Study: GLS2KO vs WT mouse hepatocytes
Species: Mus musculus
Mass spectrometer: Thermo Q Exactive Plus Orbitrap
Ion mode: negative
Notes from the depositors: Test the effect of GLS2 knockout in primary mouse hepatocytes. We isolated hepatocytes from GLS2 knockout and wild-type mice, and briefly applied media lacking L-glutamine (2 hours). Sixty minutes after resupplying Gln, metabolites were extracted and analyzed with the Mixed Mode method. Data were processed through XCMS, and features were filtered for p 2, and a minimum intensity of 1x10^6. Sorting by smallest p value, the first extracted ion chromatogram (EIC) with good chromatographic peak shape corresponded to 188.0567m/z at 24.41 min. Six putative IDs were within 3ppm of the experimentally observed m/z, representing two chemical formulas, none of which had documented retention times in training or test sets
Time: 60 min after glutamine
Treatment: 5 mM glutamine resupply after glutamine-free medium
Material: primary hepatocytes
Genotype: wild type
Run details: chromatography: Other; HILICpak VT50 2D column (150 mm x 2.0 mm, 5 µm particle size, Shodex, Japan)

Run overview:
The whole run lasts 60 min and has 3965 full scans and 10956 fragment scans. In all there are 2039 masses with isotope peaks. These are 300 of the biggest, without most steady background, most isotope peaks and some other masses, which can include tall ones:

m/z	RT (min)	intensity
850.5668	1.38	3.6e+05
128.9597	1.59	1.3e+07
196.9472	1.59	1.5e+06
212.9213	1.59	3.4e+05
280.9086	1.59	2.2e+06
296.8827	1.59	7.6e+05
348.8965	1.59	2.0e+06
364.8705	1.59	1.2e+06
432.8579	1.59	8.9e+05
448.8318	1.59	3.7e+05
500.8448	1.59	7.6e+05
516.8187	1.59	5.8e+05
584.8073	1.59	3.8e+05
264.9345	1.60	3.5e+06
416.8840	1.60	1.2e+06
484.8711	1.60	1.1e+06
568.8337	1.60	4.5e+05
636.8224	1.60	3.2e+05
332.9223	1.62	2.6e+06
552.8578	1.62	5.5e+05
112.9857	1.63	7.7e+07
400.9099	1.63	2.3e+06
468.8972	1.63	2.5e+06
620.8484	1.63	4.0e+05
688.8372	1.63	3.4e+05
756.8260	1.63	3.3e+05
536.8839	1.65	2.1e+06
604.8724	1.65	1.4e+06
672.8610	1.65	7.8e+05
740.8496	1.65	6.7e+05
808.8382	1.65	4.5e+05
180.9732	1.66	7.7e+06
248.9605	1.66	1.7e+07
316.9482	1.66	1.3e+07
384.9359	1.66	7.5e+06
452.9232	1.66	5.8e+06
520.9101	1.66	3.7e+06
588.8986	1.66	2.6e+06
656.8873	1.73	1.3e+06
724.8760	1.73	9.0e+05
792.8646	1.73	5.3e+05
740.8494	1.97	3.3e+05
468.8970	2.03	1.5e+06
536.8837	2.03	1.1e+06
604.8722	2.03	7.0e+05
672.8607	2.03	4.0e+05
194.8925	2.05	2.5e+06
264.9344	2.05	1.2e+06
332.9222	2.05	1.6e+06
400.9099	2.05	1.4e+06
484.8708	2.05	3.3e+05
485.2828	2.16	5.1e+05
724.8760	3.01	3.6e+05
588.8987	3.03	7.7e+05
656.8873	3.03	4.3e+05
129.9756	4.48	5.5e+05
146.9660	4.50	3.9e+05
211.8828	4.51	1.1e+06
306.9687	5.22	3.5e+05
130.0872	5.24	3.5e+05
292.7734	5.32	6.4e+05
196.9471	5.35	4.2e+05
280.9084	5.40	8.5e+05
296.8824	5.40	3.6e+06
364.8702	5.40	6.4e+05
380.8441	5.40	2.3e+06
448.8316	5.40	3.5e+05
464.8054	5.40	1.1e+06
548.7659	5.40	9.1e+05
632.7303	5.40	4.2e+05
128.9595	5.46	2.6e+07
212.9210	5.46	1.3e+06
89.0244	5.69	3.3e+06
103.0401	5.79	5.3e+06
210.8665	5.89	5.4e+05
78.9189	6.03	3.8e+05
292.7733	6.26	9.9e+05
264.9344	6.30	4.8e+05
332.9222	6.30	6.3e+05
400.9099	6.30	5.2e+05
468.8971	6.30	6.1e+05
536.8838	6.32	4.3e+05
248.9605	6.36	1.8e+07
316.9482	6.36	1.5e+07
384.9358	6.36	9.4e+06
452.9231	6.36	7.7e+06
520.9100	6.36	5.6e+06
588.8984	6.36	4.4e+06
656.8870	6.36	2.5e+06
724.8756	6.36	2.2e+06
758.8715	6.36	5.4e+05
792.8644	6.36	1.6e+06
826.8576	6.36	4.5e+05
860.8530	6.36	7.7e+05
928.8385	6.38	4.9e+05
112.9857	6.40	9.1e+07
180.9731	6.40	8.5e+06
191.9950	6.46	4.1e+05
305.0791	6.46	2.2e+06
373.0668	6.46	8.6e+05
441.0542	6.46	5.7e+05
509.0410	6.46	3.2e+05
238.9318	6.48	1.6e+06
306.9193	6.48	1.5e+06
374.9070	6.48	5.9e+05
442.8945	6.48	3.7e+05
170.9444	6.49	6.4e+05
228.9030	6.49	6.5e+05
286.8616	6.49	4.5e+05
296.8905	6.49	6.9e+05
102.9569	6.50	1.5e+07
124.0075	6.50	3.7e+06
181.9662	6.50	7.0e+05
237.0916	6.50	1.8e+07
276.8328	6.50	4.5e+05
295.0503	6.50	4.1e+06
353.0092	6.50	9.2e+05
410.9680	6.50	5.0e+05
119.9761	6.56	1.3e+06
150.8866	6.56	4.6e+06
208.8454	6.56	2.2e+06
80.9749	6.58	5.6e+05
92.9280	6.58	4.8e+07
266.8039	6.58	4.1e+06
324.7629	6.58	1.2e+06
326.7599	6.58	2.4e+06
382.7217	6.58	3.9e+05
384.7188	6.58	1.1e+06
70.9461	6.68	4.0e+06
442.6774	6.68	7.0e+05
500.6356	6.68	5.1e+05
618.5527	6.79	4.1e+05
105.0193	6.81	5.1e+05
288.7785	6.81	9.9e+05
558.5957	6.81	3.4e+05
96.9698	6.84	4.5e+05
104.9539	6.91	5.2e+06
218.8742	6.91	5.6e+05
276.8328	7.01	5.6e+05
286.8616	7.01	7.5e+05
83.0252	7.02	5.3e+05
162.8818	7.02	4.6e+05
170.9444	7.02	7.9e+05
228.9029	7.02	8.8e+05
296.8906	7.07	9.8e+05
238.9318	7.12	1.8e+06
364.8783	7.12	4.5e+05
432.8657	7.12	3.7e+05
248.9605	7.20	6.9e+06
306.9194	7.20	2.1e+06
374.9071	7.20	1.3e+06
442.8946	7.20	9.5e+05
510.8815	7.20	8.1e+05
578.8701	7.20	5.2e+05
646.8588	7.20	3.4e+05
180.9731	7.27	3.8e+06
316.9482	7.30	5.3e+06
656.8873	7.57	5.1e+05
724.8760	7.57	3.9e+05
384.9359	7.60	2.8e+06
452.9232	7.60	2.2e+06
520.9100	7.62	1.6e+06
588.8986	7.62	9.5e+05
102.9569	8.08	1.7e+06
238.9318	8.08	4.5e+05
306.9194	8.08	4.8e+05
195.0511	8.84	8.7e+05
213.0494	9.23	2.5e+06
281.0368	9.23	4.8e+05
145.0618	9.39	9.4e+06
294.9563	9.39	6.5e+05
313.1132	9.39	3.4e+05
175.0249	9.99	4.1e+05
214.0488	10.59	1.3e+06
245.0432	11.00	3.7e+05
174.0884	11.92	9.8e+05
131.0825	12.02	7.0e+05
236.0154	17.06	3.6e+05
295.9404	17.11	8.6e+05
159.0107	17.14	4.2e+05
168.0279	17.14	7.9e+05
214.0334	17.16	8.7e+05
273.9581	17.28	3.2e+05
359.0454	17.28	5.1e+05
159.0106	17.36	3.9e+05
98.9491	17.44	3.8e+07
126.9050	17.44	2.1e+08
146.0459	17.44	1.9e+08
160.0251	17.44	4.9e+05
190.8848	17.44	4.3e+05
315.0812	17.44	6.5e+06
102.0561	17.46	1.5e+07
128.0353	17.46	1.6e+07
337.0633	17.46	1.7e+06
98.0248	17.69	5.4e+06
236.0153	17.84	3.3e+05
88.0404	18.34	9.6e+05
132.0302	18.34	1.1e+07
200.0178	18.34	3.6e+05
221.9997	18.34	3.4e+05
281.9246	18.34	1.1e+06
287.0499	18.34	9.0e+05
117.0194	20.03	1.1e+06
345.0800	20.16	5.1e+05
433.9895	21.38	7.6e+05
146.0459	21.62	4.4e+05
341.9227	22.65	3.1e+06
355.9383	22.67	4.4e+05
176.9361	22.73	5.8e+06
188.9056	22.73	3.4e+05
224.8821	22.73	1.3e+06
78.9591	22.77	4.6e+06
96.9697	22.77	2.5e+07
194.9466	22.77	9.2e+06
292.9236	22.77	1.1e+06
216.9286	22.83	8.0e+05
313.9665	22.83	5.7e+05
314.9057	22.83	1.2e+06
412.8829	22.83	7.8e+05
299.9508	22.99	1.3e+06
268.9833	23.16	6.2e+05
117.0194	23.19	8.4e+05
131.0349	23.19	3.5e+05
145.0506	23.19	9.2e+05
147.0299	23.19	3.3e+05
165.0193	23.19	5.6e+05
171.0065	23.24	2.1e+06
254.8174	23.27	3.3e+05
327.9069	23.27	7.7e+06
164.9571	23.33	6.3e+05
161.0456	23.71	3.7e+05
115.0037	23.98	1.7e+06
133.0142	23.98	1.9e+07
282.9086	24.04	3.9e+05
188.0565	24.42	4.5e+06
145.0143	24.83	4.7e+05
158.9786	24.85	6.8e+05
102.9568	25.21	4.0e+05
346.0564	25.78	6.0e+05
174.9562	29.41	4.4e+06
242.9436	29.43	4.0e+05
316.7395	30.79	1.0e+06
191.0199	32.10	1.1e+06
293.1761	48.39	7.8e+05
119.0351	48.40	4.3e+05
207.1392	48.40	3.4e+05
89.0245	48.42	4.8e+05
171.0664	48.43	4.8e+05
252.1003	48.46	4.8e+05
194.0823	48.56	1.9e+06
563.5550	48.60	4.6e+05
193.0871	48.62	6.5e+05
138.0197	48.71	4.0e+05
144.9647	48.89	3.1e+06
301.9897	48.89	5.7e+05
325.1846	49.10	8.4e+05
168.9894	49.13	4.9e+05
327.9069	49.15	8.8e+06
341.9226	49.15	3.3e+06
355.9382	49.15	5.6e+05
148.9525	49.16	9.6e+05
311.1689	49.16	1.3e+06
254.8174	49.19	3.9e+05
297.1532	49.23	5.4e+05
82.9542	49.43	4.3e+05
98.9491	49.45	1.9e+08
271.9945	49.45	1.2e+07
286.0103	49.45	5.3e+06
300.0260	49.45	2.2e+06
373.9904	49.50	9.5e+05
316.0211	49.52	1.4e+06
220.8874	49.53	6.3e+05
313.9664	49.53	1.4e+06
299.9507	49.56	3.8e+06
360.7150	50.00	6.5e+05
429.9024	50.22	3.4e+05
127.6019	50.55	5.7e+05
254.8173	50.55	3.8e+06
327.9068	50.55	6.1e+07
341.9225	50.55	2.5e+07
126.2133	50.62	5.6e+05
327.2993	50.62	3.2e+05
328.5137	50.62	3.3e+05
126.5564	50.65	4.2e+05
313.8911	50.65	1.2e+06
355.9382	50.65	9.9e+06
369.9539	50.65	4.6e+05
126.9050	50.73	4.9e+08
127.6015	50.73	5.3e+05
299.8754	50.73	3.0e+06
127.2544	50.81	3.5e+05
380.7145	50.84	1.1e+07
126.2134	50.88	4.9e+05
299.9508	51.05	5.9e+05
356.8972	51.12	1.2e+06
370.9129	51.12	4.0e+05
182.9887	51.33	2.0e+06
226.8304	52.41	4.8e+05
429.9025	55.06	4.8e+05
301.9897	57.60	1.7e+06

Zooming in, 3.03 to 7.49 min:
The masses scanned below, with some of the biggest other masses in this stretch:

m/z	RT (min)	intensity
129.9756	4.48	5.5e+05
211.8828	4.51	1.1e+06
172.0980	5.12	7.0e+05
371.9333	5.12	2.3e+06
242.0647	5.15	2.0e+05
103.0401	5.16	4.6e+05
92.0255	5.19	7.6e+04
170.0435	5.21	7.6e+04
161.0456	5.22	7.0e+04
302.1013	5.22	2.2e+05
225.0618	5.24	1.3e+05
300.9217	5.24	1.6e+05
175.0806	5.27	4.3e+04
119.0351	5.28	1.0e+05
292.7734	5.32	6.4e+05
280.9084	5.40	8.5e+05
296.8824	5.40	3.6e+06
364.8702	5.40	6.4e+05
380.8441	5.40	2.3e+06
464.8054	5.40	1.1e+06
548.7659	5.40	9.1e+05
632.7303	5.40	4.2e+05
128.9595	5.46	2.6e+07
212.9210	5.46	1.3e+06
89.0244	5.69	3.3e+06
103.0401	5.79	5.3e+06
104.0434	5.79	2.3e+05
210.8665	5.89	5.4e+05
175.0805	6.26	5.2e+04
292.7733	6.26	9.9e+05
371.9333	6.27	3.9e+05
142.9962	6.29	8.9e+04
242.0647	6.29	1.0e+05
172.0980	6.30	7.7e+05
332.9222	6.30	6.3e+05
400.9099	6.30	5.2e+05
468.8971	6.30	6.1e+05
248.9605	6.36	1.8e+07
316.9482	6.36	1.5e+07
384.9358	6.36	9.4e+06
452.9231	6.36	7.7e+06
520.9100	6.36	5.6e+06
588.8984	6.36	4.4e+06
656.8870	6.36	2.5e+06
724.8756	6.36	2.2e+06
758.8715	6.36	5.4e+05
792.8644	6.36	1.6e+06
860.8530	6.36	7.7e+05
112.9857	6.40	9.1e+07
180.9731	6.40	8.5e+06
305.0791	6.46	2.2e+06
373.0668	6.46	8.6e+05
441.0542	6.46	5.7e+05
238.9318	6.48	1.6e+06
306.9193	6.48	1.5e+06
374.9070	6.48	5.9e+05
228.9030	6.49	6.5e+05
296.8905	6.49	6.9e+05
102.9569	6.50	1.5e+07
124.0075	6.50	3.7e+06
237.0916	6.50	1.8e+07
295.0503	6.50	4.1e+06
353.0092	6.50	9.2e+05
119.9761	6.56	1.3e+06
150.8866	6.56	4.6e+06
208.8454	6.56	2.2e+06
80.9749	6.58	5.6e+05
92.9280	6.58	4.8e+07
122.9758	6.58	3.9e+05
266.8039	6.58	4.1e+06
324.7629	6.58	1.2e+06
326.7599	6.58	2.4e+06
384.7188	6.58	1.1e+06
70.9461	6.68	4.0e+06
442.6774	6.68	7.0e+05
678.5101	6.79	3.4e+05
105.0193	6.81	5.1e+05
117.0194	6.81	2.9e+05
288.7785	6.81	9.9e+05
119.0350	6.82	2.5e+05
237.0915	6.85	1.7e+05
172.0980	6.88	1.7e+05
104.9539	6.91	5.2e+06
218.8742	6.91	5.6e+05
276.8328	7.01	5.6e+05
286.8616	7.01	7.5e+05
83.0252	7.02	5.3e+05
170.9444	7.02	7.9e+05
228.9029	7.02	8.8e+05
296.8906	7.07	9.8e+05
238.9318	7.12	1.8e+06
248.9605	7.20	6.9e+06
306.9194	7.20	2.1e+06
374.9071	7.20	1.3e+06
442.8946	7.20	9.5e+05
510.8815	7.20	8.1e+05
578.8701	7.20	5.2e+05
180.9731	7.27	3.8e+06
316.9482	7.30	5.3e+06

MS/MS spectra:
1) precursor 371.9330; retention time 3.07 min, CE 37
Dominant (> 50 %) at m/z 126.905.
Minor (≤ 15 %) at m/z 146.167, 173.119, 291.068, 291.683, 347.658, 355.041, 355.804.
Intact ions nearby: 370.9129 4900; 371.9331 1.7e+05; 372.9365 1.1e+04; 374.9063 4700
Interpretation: Likely inorganic or metal-containing ion.

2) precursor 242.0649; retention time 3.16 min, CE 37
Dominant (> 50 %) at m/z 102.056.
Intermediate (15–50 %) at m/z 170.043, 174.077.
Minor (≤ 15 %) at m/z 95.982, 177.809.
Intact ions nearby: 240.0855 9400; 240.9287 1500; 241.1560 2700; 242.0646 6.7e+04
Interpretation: Likely formula C7H13NO4 ([M-H+HCOONa]-, ion C8H13NNaO6-). Likely class: Carboxylic acids and derivatives. This ion alone may not settle the call.
Peak assignments:
- m/z 174.077 C7H12NO4- loss of CHNaO2
- m/z 170.043 C5H9NNaO4- loss of C3H4O2
- m/z 102.056 C4H8NO2-

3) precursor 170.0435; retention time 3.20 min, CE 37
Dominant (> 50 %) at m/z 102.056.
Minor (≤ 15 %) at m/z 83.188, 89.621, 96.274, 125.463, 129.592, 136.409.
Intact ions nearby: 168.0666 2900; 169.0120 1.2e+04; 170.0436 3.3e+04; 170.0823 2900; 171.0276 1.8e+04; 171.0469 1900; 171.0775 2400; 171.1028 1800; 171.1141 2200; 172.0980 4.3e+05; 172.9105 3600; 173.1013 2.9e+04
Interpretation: The ion is C5H9NNaO4-. This ion alone may not settle the call.
Peak assignments:
- m/z 102.056 C4H8NO2- loss of CHNaO2

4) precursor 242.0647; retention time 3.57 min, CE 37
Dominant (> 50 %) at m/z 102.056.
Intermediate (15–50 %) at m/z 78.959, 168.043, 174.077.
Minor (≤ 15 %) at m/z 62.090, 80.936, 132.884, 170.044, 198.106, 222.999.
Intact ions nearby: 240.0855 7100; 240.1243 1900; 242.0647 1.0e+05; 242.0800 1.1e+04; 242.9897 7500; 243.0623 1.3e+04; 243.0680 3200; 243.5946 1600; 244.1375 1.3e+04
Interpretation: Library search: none. No confident formula.

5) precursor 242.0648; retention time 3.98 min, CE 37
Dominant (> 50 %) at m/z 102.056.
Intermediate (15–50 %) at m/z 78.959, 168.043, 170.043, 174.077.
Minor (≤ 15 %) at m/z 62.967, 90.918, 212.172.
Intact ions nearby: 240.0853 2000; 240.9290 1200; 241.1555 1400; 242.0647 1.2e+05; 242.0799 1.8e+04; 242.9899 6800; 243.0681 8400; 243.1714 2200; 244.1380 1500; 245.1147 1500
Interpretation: Likely formula C7H13NO4 ([M-H+HCOONa]-, ion C8H13NNaO6-). Likely class: Carboxylic acids and derivatives. This ion alone may not settle the call.
Peak assignments:
- m/z 174.077 C7H12NO4- loss of CHNaO2
- m/z 170.043 C5H9NNaO4- loss of C3H4O2
- m/z 168.043 C8H8O4-•
- m/z 102.056 C4H8NO2-

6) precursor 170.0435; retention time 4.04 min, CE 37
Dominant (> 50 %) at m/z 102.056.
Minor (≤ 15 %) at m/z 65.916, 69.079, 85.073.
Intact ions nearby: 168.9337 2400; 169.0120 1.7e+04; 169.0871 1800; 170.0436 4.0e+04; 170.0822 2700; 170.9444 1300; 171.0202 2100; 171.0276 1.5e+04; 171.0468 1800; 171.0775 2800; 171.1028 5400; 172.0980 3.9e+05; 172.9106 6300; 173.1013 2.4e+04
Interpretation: Best ion formula, uncertain: C5H9NNaO4-. This ion alone may not settle the call.
Peak assignments:
- m/z 102.056 C4H8NO2- loss of CHNaO2

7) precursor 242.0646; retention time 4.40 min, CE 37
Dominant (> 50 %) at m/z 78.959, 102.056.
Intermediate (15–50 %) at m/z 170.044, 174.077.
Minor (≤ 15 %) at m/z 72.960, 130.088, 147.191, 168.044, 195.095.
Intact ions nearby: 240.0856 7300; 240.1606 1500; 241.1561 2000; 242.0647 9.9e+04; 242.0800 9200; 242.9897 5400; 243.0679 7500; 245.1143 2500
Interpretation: Likely formula C7H13NO4 ([M-H+HCOONa]-, ion C8H13NNaO6-). Likely class: Carboxylic acids and derivatives. This ion alone may not settle the call.
Peak assignments:
- m/z 174.077 C7H12NO4- loss of CHNaO2
- m/z 170.044 C5H9NNaO4- loss of C3H4O2
- m/z 168.044 C8H8O4-•
- m/z 130.088 C6H12NO2-
- m/z 102.056 C4H8NO2-

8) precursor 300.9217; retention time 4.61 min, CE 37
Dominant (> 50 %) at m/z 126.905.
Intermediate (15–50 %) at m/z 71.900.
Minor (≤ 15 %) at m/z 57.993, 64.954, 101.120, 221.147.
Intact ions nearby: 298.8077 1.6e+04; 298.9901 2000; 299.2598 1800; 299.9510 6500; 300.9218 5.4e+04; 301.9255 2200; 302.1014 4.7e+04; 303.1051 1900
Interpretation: Likely inorganic or metal-containing ion.

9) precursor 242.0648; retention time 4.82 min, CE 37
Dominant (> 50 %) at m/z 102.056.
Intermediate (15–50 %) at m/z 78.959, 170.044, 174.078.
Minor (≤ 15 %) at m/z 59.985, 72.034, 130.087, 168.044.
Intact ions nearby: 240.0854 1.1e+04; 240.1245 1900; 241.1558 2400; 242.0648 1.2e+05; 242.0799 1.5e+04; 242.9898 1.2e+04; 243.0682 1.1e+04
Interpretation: Likely formula C7H13NO4 ([M-H+HCOONa]-, ion C8H13NNaO6-). Likely class: Carboxylic acids and derivatives. This ion alone may not settle the call.
Peak assignments:
- m/z 174.078 C7H12NO4- loss of CHNaO2
- m/z 170.044 C5H9NNaO4- loss of C3H4O2
- m/z 168.044 C8H8O4-•
- m/z 130.087 C6H12NO2-
- m/z 102.056 C4H8NO2-

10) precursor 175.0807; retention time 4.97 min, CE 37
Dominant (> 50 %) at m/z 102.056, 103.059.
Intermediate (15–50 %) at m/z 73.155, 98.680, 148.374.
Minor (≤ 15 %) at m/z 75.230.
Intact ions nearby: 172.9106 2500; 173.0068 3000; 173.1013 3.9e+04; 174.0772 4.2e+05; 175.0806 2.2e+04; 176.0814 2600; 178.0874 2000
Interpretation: Likely formula C8H16O2S ([M-H]-, ion C8H15O2S-). Much of the strong signal is not assigned to this ion.

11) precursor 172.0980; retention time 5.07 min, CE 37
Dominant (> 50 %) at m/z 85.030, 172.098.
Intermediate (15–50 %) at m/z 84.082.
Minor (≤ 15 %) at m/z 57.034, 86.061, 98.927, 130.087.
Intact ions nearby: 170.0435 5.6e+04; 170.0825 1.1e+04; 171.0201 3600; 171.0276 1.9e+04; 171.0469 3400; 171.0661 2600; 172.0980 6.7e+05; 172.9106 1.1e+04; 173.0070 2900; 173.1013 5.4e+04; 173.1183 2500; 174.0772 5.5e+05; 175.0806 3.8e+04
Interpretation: Likely formula C8H15NO3 ([M-H]-, ion C8H14NO3-).
Peak assignments:
- m/z 172.098 precursor
- m/z 130.087 C6H12NO2- loss of C2H2O
- m/z 86.061 C4H8NO- loss of C4H6O2
- m/z 85.030 C4H5O2- loss of C4H9NO
- m/z 84.082 C5H10N- loss of C3H4O3
- m/z 57.034 C3H5O-
Structure candidates for C8H15NO3 [M-H]-, most likely first:
- 33% CC(C)(C(=O)O)N1CCOCC1
- 67% none of these

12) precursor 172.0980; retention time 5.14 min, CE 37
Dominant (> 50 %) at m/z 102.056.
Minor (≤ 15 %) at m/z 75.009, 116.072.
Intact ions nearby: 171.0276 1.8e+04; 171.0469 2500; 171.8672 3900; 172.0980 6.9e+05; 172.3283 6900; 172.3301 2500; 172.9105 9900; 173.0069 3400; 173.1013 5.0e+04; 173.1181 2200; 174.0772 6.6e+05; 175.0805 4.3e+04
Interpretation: Likely formula C8H15NO3 ([M-H]-, ion C8H14NO3-). Likely class: Carboxylic acids and derivatives.
Peak assignments:
- m/z 102.056 C4H8NO2- loss of C4H6O

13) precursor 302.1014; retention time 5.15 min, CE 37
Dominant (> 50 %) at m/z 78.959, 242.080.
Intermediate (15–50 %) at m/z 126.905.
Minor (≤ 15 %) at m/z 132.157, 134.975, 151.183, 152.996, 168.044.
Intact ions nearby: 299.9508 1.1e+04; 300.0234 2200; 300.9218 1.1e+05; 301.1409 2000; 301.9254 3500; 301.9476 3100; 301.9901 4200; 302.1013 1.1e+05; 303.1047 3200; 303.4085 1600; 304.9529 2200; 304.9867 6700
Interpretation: The ion is C9H21NO8P-. Likely class: Organic phosphoric acids and derivatives.
Peak assignments:
- m/z 242.080 C7H17NO6P- loss of C2H4O2
- m/z 168.044 C4H11NO4P-
- m/z 152.996 C3H6O5P-
- m/z 78.959 O3P-
Structure candidates, most likely first:
- 28% Glycero-3-phosphocholine, C[N+](C)(C)CCOP(=O)([O-])OCC(O)CO as [M+HCOO]-
- 9% CN(C)CCOP(=O)(O)OCC(O)CO as [M+CH3COO]-
- 5% beta-glycerylphosphocholine, C[N+](C)(C)CCOP(=O)([O-])OC(CO)CO as [M+HCOO]-
- 58% none of these

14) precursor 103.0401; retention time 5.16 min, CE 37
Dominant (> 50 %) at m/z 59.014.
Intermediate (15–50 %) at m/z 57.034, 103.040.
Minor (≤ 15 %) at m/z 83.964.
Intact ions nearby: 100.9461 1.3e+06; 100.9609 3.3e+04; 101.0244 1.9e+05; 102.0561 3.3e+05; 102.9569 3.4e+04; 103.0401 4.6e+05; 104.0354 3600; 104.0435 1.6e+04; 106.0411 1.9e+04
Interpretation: The ion is C4H7O3-.
Peak assignments:
- m/z 103.040 precursor
- m/z 59.014 C2H3O2- loss of C2H4O
- m/z 57.034 C3H5O- loss of CH2O2

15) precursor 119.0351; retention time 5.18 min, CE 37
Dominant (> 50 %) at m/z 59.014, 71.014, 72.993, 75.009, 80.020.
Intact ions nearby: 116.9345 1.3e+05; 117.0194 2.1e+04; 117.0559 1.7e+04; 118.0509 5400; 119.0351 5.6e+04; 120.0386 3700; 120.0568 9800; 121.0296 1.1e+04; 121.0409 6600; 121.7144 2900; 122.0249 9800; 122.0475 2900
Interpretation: The ion is C4H7O4-.
Peak assignments:
- m/z 75.009 C2H3O3- loss of C2H4O
- m/z 72.993 C2HO3- loss of C2H6O
- m/z 71.014 C3H3O2- loss of CH4O2
- m/z 59.014 C2H3O2- loss of C2H4O2

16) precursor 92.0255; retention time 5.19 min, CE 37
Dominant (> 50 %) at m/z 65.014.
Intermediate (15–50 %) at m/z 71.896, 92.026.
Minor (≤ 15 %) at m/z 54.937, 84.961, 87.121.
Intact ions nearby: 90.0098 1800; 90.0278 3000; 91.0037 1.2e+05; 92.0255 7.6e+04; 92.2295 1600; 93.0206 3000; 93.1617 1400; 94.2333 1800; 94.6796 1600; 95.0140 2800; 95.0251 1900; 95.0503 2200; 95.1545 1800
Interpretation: The ion is C4H2N3-. May be an in-source fragment.
Peak assignments:
- m/z 92.026 precursor
- m/z 65.014 C3HN2- loss of HCN

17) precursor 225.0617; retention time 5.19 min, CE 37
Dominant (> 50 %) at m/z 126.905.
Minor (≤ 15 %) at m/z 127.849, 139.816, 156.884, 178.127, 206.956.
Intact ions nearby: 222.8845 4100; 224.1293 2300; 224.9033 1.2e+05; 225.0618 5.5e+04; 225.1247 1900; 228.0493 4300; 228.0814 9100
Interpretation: Best ion formula, uncertain: C7H13O8-. Much of the strong signal is not assigned to this ion. The spectrum may be mixed.

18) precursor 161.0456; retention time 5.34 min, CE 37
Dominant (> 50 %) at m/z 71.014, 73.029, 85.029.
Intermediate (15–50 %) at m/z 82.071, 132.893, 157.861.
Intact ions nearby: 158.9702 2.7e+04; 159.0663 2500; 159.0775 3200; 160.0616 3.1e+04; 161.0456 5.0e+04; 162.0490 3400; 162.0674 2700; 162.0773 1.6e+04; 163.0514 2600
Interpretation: The ion is C6H9O5-.
Peak assignments:
- m/z 85.029 C4H5O2- loss of C2H4O3
- m/z 73.029 C3H5O2- loss of C3H4O3
- m/z 71.014 C3H3O2- loss of C3H6O3

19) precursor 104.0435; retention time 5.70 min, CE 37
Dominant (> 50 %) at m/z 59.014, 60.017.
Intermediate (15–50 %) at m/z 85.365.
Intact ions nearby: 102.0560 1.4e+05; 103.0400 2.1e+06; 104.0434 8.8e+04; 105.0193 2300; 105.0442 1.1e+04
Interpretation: The ion is C4H7O3-. The selected precursor is its M+1 isotope peak.

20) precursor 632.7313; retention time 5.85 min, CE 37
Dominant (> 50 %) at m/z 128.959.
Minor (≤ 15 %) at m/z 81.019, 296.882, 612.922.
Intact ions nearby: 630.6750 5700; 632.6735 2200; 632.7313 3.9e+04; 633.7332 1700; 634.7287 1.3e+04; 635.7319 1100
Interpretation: Likely inorganic or metal-containing ion.

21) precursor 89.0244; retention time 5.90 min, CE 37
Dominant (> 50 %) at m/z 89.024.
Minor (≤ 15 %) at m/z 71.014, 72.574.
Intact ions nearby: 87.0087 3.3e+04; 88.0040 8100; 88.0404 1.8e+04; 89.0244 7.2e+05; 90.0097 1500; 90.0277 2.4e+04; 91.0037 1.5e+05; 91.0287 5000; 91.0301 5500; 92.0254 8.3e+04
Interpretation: Best ion formula, uncertain: C3H5O3-. May be an in-source fragment.
Peak assignments:
- m/z 89.024 precursor
- m/z 71.014 C3H3O2- loss of H2O

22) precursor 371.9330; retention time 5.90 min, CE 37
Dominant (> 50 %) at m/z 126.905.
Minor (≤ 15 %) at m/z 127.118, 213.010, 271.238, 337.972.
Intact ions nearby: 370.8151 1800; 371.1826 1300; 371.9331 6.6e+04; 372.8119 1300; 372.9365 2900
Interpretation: Likely inorganic or metal-containing ion.

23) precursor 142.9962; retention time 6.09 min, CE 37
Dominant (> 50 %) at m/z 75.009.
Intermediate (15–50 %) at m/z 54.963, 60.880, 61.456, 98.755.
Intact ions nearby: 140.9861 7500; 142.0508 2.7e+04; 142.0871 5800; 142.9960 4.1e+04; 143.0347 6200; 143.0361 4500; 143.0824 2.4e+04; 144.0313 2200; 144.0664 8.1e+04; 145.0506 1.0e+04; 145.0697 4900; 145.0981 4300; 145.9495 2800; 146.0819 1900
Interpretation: Best ion formula, uncertain: C3H4NaO5-. This ion alone may not settle the call.
Peak assignments:
- m/z 75.009 C2H3O3- loss of CHNaO2

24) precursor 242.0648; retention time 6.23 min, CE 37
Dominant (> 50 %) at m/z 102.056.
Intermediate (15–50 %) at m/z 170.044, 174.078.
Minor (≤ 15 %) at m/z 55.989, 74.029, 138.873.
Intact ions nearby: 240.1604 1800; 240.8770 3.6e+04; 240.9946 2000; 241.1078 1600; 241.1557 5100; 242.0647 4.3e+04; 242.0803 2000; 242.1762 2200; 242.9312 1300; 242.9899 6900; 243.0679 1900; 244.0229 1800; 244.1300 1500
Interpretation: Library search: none. No confident formula.

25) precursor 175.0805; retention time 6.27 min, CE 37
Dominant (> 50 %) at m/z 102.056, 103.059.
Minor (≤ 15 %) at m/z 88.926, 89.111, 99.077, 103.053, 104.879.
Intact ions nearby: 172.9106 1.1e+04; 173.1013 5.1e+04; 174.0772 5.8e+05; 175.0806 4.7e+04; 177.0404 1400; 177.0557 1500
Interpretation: Likely formula C8H16O2S ([M-H]-, ion C8H15O2S-). Much of the strong signal is not assigned to this ion.

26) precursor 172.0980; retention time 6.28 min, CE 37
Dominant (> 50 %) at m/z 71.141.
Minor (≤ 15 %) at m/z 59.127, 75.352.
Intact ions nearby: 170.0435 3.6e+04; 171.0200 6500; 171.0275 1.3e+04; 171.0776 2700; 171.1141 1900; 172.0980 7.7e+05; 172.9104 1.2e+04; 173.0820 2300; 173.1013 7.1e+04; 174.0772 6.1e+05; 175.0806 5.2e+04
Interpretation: The ion is C8H14NO3-. This scan alone may not settle the call. Much of the strong signal is not assigned to this ion.

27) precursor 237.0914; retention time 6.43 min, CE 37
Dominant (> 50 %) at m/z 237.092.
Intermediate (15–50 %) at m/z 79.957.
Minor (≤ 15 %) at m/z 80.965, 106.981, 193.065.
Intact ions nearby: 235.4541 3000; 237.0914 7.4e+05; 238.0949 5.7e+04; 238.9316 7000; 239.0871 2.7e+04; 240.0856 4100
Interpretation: [M-H]- of C8H18N2O4S: 4-(2-Hydroxyethyl)-1-piperazineethanesulfonic acid, O=S(=O)(O)CCN1CCN(CCO)CC1. Likely class: Diazinanes.
Peak assignments:
- m/z 237.092 precursor
- m/z 106.981 C2H3O3S-
- m/z 80.965 HO3S-
Structure candidates for C8H18N2O4S [M-H]-, most likely first:
- 94% 4-(2-Hydroxyethyl)-1-piperazineethanesulfonic acid, O=S(=O)(O)CCN1CCN(CCO)CC1
- 6% none of these

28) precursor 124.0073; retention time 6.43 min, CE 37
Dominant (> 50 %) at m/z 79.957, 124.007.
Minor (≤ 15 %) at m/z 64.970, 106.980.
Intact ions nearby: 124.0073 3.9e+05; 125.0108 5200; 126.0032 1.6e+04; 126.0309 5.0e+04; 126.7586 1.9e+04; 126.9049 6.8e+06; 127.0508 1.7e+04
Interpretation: [M-H]- of C2H7NO3S: Taurine, NCCS(=O)(=O)O. Likely class: Organic sulfonic acids and derivatives.
Structure candidates for C2H7NO3S [M-H]-, most likely first:
- 97% Taurine, NCCS(=O)(=O)O
- 3% none of these

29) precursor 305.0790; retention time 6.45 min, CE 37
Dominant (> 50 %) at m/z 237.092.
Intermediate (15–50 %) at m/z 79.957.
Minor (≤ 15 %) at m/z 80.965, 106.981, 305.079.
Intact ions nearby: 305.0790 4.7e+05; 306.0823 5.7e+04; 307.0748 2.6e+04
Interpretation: [M-H+HCOONa]- of C8H18N2O4S: 4-(2-Hydroxyethyl)-1-piperazineethanesulfonic acid, O=S(=O)(O)CCN1CCN(CCO)CC1. Likely class: Diazinanes. This ion alone may not settle the call.
Peak assignments:
- m/z 305.079 precursor
- m/z 237.092 C8H17N2O4S- loss of CHNaO2

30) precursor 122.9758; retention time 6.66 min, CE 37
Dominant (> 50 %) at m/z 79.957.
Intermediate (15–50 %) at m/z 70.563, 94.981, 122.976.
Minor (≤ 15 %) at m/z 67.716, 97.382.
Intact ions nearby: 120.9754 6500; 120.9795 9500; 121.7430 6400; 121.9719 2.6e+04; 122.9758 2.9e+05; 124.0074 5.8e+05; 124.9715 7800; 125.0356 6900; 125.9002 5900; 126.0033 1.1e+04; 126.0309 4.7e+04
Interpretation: Likely formula C2H4O4S ([M-H]-, ion C2H3O4S-). Likely class: Organic sulfonic acids and derivatives.
Peak assignments:
- m/z 122.976 precursor
- m/z 94.981 CH3O3S- loss of CO
Structure candidates for C2H4O4S [M-H]-, most likely first:
- 48% Sulfoacetaldehyde, O=CCS(=O)(=O)O
- 4% oxirane-2-sulfonic acid, O=S(=O)(O)C1CO1
- 48% none of these

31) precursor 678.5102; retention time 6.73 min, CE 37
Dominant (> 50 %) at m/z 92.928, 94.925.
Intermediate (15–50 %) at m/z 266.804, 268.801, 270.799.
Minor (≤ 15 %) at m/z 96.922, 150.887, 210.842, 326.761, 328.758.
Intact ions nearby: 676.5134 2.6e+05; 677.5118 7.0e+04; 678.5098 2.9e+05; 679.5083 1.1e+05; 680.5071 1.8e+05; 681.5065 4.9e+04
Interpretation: Likely inorganic or metal-containing ion.

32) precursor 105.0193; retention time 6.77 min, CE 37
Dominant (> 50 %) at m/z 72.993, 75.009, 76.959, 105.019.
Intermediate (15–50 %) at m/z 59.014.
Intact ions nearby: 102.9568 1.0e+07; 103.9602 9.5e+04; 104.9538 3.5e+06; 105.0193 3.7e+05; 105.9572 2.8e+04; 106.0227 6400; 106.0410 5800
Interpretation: The ion is C3H5O4-.
Peak assignments:
- m/z 105.019 precursor
- m/z 75.009 C2H3O3- loss of CH2O
- m/z 72.993 C2HO3- loss of CH4O
- m/z 59.014 C2H3O2- loss of CH2O2

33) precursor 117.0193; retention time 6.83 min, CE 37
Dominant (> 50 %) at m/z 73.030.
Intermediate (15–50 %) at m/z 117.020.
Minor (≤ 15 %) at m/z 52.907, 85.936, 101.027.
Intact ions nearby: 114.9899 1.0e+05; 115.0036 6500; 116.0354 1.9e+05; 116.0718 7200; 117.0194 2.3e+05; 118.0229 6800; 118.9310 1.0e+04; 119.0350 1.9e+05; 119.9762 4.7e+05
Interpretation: Likely formula C4H6O4 ([M-H]-, ion C4H5O4-).
Peak assignments:
- m/z 117.020 precursor
- m/z 73.030 C3H5O2- loss of CO2
Structure candidates for C4H6O4 [M-H]-, most likely first:
- 36% Succinic acid, O=C(O)CCC(=O)O
- 4% Methylmalonic acid, CC(C(=O)O)C(=O)O
- 4% CC(O)C(=O)C(=O)O
- 56% none of these

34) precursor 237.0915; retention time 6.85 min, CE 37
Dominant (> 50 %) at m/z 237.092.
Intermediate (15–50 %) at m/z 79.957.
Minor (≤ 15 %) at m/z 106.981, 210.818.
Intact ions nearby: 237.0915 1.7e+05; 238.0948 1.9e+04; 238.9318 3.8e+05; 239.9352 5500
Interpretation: [M-H]- of C8H18N2O4S: 4-(2-Hydroxyethyl)-1-piperazineethanesulfonic acid, O=S(=O)(O)CCN1CCN(CCO)CC1. Likely class: Diazinanes.
Peak assignments:
- m/z 237.092 precursor
- m/z 106.981 C2H3O3S-
Structure candidates for C8H18N2O4S [M-H]-, most likely first:
- 94% 4-(2-Hydroxyethyl)-1-piperazineethanesulfonic acid, O=S(=O)(O)CCN1CCN(CCO)CC1
- 6% none of these

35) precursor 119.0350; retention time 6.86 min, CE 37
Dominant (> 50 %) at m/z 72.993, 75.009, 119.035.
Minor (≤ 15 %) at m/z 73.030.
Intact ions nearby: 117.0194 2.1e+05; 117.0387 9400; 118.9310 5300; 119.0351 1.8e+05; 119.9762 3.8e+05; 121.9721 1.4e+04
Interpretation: The ion is C4H7O4-. Likely class: Organooxygen compounds.
Peak assignments:
- m/z 119.035 precursor
- m/z 75.009 C2H3O3- loss of C2H4O
- m/z 73.030 C3H5O2- loss of CH2O2
- m/z 72.993 C2HO3- loss of C2H6O

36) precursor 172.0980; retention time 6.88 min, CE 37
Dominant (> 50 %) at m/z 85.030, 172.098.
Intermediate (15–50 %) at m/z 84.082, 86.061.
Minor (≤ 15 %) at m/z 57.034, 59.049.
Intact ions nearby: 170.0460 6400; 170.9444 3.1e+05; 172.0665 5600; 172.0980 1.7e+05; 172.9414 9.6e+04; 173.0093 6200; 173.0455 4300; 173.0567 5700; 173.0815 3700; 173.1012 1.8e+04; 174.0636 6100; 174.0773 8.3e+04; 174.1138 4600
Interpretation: The ion is C8H14NO3-.
Peak assignments:
- m/z 172.098 precursor
- m/z 86.061 C4H8NO- loss of C4H6O2
- m/z 85.030 C4H5O2- loss of C4H9NO
- m/z 84.082 C5H10N- loss of C3H4O3
- m/z 57.034 C3H5O-

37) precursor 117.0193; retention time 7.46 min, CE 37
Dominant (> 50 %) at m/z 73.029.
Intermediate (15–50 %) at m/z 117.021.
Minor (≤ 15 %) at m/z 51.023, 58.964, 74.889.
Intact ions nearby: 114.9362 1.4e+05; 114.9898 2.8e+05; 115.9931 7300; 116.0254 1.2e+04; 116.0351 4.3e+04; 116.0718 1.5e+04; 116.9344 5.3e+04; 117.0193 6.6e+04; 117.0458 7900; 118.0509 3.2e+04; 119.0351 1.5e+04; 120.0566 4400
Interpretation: Likely formula C4H6O4 ([M-H]-, ion C4H5O4-).
Peak assignments:
- m/z 117.021 precursor
- m/z 73.029 C3H5O2- loss of CO2
Structure candidates for C4H6O4 [M-H]-, most likely first:
- 36% Succinic acid, O=C(O)CCC(=O)O
- 4% Methylmalonic acid, CC(C(=O)O)C(=O)O
- 4% CC(O)C(=O)C(=O)O
- 56% none of these

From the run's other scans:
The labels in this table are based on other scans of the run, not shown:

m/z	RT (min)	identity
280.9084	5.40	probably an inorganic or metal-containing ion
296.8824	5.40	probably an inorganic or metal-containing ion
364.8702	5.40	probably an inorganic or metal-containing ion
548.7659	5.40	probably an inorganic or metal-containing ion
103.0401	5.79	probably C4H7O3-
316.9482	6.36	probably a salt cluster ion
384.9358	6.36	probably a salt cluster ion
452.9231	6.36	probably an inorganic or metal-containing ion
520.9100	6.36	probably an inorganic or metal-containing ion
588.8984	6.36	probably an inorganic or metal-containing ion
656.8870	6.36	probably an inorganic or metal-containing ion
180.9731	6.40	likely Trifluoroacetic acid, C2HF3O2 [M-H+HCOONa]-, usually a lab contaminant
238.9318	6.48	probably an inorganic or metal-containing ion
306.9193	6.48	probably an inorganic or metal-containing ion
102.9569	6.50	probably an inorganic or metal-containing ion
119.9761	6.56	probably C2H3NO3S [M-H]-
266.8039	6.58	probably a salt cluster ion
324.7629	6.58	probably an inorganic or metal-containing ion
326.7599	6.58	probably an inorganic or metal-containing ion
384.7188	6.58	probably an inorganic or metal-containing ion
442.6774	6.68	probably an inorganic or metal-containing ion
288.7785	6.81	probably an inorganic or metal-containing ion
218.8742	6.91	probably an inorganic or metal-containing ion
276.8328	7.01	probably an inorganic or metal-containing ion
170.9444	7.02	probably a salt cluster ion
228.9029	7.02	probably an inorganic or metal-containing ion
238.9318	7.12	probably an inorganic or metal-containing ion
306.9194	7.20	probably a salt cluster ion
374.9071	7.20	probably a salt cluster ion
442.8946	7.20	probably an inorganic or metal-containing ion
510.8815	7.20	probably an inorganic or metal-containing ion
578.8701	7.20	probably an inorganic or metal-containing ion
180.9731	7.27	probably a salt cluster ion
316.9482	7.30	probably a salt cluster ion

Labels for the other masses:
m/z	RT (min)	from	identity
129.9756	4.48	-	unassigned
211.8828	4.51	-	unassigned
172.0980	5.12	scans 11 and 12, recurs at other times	probably C8H15NO3 [M-H]- (perhaps background, or a peak's tail)
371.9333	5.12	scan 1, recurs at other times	probably an inorganic or metal-containing ion (perhaps background, or a peak's tail)
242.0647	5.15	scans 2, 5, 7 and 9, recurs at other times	probably C7H13NO4 [M-H+HCOONa]- (perhaps background, or a peak's tail)
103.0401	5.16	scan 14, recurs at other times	C4H7O3- (perhaps background, or a peak's tail)
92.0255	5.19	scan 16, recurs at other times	C4H2N3- (perhaps background, or a peak's tail)
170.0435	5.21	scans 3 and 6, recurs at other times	probably C5H9NNaO4- (perhaps background, or a peak's tail)
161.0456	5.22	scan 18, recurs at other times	C6H9O5- (perhaps background, or a peak's tail)
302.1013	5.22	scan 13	C9H21NO8P-
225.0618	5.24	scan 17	tentatively C7H13O8- (the spectrum may be mixed)
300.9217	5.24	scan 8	probably an inorganic or metal-containing ion
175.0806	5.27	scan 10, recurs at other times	probably C8H16O2S [M-H]- (the spectrum may be mixed) (perhaps background, or a peak's tail)
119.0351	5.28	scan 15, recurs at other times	C4H7O4- (perhaps background, or a peak's tail)
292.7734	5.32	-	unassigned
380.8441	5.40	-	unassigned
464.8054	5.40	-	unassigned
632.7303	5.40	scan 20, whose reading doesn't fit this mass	unassigned
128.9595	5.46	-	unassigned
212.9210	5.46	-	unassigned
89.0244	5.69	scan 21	tentatively C3H5O3-
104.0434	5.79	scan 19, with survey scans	probably an isotope peak of 103.0401
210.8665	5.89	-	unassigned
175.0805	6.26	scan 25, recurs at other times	probably C8H16O2S [M-H]- (the spectrum may be mixed) (perhaps background, or a peak's tail)
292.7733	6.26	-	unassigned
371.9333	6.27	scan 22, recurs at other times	probably an inorganic or metal-containing ion (perhaps background, or a peak's tail)
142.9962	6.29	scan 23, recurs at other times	tentatively C3H4NaO5- (perhaps background, or a peak's tail)
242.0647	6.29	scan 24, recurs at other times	unassigned (perhaps background, or a peak's tail)
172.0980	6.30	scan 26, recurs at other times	probably C8H14NO3- (the spectrum may be mixed) (perhaps background, or a peak's tail)
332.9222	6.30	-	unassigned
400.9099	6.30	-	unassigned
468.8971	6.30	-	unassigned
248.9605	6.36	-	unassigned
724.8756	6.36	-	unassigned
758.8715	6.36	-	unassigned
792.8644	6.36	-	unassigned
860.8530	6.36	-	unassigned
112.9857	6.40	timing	probably [M-H]- of the molecule that gives 180.9731 (likely Trifluoroacetic acid), usually a lab contaminant
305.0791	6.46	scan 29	likely 4-(2-Hydroxyethyl)-1-piperazineethanesulfonic acid, C8H18N2O4S [M-H+HCOONa]-, usually a lab contaminant
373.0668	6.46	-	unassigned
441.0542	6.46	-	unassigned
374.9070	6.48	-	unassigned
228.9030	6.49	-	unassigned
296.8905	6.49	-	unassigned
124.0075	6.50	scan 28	Taurine, C2H7NO3S [M-H]-
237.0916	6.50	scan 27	4-(2-Hydroxyethyl)-1-piperazineethanesulfonic acid, C8H18N2O4S [M-H]-, usually a lab contaminant
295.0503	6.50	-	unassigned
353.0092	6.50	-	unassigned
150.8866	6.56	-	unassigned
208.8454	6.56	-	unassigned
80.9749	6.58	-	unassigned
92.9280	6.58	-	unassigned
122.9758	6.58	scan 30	probably C2H4O4S [M-H]-
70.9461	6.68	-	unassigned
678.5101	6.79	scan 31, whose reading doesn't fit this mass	unassigned
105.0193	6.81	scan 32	C3H5O4-
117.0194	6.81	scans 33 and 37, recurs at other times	probably C4H6O4 [M-H]- (perhaps background, or a peak's tail)
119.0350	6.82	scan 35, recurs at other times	C4H7O4- (perhaps background, or a peak's tail)
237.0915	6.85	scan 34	4-(2-Hydroxyethyl)-1-piperazineethanesulfonic acid, C8H18N2O4S [M-H]-, usually a lab contaminant
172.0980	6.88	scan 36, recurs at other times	C8H14NO3- (perhaps background, or a peak's tail)
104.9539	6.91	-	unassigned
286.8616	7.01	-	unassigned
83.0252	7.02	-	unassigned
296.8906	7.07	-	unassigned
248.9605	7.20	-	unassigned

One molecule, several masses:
- At 6.40 min, 2 masses probably come from one molecule, likely Trifluoroacetic acid (C2HF3O2), usually a lab contaminant: 180.9731 [M-H+HCOONa]- and 112.9857 [M-H]-.